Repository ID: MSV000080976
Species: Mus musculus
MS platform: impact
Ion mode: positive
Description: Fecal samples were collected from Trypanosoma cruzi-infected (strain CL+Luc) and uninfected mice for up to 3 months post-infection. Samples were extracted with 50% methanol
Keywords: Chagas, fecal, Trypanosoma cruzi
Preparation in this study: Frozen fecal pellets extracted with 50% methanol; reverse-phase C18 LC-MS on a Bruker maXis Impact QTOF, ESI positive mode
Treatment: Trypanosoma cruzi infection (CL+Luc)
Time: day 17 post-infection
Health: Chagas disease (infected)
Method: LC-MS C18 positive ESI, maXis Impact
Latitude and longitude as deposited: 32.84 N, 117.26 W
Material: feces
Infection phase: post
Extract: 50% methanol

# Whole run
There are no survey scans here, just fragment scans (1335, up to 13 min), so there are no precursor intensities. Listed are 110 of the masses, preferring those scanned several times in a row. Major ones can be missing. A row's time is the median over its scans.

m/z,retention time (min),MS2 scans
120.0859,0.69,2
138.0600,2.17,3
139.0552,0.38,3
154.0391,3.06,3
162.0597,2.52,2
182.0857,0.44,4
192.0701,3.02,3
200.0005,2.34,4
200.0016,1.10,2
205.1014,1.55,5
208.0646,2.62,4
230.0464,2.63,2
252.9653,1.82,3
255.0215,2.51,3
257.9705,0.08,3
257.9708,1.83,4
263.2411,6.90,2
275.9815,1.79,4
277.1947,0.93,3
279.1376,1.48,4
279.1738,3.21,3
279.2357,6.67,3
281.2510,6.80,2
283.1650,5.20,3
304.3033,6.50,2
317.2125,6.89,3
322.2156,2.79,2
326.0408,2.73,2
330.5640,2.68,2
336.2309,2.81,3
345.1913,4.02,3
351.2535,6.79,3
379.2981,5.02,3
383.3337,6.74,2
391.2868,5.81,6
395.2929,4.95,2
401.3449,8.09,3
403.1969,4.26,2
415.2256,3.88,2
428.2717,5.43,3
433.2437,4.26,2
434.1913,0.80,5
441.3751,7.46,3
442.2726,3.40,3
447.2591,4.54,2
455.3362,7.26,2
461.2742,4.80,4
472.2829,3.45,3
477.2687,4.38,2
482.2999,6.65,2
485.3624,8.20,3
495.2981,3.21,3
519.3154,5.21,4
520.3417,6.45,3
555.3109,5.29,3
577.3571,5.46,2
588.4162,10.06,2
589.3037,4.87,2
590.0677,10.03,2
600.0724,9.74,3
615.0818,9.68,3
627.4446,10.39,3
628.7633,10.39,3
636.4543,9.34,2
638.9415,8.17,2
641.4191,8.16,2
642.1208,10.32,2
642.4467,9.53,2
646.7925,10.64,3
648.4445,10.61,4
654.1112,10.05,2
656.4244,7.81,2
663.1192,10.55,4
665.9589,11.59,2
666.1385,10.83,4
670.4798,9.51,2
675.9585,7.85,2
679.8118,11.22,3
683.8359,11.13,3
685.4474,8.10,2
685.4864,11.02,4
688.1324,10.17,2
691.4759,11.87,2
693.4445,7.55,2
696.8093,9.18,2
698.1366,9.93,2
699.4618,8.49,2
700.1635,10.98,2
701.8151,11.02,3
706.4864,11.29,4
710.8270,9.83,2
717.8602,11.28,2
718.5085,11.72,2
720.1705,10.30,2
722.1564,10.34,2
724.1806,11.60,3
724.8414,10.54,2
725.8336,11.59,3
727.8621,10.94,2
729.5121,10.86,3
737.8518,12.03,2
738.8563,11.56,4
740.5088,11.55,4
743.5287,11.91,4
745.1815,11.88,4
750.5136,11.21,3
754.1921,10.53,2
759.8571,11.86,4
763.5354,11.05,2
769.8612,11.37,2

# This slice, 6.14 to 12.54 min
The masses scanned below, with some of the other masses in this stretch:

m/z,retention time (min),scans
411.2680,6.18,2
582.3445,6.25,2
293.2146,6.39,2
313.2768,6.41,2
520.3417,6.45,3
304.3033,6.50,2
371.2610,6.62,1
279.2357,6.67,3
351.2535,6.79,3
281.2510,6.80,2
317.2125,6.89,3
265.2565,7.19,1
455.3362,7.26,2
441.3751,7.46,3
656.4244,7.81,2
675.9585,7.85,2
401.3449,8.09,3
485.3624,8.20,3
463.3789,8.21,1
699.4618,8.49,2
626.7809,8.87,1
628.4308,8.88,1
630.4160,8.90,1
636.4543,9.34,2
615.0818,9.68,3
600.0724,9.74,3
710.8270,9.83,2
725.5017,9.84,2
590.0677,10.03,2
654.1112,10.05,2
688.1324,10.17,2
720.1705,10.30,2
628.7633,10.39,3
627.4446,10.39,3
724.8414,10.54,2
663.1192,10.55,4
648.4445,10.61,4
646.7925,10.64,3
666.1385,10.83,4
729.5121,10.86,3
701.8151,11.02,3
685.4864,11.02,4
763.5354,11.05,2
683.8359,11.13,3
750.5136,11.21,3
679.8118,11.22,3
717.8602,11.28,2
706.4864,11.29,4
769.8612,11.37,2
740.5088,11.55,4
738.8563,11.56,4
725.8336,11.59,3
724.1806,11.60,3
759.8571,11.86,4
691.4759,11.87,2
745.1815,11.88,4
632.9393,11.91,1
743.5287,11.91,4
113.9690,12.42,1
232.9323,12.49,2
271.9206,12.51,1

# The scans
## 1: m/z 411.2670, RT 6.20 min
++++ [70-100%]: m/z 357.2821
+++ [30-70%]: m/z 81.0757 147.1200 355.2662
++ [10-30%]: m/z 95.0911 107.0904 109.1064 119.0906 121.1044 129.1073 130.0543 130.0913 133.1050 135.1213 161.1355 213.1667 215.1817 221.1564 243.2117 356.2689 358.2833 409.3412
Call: No confident formula. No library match.

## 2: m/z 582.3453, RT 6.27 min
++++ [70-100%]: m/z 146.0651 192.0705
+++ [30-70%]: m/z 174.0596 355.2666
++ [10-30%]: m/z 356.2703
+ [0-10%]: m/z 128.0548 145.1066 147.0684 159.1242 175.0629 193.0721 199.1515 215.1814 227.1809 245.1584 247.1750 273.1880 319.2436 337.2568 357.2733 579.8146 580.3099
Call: Composition C34H48NO7+; not identified further. This scan alone may not settle the call.

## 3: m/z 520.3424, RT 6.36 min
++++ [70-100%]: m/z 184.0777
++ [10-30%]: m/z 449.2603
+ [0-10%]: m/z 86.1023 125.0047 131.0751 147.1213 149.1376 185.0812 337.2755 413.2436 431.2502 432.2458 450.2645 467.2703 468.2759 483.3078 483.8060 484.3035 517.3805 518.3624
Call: C26H51NO7P+; most likely C26H50NO7P as [M+H]+. No structure assigned. Estimated probability 0.91. Likely class: Glycerophospholipids.
Peak formulas, by exact mass:
184.0777 C12H10NO+

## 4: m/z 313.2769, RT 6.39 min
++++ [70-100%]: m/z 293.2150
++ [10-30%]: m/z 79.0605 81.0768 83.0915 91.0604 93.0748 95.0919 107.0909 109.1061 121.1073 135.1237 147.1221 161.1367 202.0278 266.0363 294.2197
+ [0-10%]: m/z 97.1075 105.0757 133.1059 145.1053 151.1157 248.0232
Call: No confident formula. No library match.

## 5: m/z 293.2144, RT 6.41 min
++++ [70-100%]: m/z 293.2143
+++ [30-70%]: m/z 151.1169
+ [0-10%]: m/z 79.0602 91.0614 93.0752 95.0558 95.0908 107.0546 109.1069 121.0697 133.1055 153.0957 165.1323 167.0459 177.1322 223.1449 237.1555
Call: Tentative composition C18H29O3+. This scan alone may not settle the call.

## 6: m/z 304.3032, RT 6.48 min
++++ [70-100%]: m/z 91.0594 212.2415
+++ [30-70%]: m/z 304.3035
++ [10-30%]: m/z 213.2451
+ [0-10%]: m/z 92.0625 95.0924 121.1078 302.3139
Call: Tentative composition C21H38N+. This scan alone may not settle the call. Much of the strong signal is not assigned to this ion.

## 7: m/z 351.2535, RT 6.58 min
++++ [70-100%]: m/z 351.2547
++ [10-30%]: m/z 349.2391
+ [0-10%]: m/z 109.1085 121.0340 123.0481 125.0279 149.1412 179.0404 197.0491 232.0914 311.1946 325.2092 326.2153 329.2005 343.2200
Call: Composition C19H36NaO4+; not identified further. Another ion of the same compound would help confirm this.

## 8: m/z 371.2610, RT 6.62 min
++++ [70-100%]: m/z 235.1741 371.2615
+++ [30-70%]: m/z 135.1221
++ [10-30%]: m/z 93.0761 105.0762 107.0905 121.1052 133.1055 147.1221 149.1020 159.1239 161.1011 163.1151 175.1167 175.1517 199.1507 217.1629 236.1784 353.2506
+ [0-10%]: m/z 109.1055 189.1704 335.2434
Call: Composition C24H35O3+; not identified further. Much of the strong signal is not assigned to this ion.

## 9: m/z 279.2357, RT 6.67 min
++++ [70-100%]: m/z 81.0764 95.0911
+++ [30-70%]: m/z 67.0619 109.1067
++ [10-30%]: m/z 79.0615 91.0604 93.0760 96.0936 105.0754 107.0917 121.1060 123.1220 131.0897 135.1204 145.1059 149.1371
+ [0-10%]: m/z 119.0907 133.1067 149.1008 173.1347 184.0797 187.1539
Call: Composition C18H31O2+; not identified further. Much of the strong signal is not assigned to this ion.

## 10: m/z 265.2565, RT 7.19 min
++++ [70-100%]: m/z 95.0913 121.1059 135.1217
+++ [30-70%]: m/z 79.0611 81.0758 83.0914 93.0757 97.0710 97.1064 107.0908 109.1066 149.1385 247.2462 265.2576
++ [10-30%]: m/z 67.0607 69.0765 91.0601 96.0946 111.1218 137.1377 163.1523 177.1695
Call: Tentative composition C18H33O+. This spectrum alone may not be enough to confirm it. Much of the strong signal is not assigned to this ion.

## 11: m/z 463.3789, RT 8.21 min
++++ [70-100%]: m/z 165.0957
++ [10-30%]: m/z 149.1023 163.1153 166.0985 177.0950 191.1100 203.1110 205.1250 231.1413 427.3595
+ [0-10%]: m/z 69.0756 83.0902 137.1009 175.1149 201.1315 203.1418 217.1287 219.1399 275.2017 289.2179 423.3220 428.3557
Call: Tentative composition C29H51O4+. Another ion of the same compound would help confirm this. Much of the strong signal is not assigned to this ion.

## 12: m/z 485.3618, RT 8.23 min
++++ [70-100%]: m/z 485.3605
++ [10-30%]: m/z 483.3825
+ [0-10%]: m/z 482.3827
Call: Composition C29H50NaO4+; not identified further. Another ion of the same compound would help confirm this.

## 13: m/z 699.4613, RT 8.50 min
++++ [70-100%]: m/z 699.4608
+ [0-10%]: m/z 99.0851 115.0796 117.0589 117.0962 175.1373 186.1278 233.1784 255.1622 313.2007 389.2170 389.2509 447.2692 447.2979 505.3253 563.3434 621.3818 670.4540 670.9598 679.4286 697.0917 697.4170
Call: No confident formula. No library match.

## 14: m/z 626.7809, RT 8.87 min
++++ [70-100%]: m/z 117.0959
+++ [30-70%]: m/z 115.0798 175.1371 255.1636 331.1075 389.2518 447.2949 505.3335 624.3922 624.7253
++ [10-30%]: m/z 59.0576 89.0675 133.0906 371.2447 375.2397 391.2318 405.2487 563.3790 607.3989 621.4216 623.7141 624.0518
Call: Likely siloxane background ion. This scan alone may not settle the call. Estimated probability 0.93.

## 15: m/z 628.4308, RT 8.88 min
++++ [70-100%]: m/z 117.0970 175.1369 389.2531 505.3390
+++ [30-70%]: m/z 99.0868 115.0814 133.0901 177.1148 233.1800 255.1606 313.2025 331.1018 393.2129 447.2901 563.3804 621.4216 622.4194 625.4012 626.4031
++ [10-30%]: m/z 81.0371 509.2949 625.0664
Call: Likely siloxane background ion. This scan alone may not settle the call. Estimated probability 0.93.

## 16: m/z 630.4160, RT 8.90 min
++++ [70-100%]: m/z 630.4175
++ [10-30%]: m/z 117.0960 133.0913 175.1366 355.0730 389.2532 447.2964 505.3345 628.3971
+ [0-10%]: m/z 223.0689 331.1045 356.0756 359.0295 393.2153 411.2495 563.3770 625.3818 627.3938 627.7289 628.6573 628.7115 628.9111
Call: Likely siloxane background ion. This scan alone may not settle the call. Estimated probability 0.93.

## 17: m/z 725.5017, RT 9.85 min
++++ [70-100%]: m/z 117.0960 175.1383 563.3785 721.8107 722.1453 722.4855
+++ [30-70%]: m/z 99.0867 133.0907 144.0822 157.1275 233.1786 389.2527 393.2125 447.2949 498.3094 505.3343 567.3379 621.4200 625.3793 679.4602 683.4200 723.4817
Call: Neutral losses: C2H6O to 679.4602. Low-mass fragments fit 144.0822 C10H10N+. No confident formula. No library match.

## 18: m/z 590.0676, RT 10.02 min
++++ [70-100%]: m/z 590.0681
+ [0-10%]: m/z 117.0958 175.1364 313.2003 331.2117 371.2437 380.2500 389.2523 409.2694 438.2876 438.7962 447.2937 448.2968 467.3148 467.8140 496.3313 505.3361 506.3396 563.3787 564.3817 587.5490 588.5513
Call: Likely inorganic or metal-containing ion. This scan alone may not settle the call. Estimated probability 0.77.

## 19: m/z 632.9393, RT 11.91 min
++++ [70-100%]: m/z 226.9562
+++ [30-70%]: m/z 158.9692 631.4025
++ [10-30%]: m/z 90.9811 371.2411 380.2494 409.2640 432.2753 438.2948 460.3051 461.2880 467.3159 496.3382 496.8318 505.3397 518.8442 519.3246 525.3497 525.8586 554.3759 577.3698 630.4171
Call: Likely inorganic or metal-containing ion. This scan alone may not settle the call. Estimated probability 0.73.

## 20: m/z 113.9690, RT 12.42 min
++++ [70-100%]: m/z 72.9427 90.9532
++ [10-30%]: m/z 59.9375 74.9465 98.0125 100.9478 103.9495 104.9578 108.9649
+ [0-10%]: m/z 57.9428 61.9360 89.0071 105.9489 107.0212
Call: Likely inorganic or metal-containing ion. Estimated probability 0.80.

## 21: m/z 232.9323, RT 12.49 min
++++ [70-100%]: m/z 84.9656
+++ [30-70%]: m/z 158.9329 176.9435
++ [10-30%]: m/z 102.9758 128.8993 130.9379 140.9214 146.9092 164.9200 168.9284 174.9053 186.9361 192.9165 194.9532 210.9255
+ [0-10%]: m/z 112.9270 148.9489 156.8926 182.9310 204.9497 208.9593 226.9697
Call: Likely inorganic or metal-containing ion. Estimated probability 0.80.

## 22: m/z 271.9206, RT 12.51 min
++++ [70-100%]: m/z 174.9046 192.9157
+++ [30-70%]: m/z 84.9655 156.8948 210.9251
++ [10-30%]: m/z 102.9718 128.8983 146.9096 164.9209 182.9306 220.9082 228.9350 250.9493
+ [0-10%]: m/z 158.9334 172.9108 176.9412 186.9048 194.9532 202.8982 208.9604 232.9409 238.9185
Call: Likely inorganic or metal-containing ion. Estimated probability 0.80.

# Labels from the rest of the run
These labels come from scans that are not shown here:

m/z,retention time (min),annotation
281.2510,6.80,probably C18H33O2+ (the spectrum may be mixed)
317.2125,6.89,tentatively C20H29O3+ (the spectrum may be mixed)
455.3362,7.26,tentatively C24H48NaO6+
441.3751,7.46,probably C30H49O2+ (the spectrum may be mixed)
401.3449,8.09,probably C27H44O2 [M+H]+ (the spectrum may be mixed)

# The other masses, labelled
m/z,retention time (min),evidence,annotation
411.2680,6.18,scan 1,not assigned
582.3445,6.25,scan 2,probably C34H48NO7+
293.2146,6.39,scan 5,tentatively C18H29O3+
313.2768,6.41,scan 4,not assigned
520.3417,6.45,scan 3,probably C26H50NO7P [M+H]+
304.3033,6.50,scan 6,tentatively C21H38N+ (the spectrum may be mixed)
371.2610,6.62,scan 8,probably C24H35O3+ (the spectrum may be mixed)
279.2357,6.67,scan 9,probably C18H31O2+ (the spectrum may be mixed)
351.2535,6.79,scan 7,probably C19H36NaO4+
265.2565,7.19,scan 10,tentatively C18H33O+ (the spectrum may be mixed)
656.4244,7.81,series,"likely an ethoxylated polymer, one of a series with steps of C2H4O"
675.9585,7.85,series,"likely an ethoxylated polymer, one of a series with steps of C2H4O"
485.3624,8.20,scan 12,probably C29H50NaO4+
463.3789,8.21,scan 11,tentatively C29H51O4+ (the spectrum may be mixed)
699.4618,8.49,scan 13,not assigned
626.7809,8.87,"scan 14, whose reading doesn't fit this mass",not assigned
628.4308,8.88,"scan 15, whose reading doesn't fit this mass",not assigned
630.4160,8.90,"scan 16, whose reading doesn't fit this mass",not assigned
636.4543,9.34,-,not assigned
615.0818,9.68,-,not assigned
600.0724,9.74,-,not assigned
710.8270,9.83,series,"likely an ethoxylated polymer, one of a series with steps of C2H4O"
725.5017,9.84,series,"likely an ethoxylated polymer, one of a series with steps of C2H4O"
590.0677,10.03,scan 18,probably an inorganic or metal-containing ion
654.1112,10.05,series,"likely an ethoxylated polymer, one of a series with steps of C2H4O"
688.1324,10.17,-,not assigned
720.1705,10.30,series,"likely an ethoxylated polymer, one of a series with steps of C2H4O"
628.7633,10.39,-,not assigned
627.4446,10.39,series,"likely an ethoxylated polymer, one of a series with steps of C2H4O"
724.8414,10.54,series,"likely an ethoxylated polymer, one of a series with steps of C2H4O"
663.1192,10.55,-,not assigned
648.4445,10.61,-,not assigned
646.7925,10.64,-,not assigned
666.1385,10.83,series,"likely an ethoxylated polymer, one of a series with steps of C2H4O"
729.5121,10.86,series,"likely an ethoxylated polymer, one of a series with steps of C2H4O"
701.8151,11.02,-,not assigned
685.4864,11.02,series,"likely an ethoxylated polymer, one of a series with steps of C2H4O"
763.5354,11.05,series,"likely an ethoxylated polymer, one of a series with steps of C2H4O"
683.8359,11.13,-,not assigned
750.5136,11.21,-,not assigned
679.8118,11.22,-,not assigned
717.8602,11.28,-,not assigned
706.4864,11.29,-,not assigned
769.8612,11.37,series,"likely an ethoxylated polymer, one of a series with steps of C2H4O"
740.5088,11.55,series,"likely an ethoxylated polymer, one of a series with steps of C2H4O"
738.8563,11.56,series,"likely an ethoxylated polymer, one of a series with steps of C2H4O"
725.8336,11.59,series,"likely an ethoxylated polymer, one of a series with steps of C2H4O"
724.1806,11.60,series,"likely an ethoxylated polymer, one of a series with steps of C2H4O"
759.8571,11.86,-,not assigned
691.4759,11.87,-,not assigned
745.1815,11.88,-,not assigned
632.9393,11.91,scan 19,probably an inorganic or metal-containing ion
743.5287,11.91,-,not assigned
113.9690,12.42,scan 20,probably an inorganic or metal-containing ion
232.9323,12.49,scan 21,probably an inorganic or metal-containing ion
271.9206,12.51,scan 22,probably an inorganic or metal-containing ion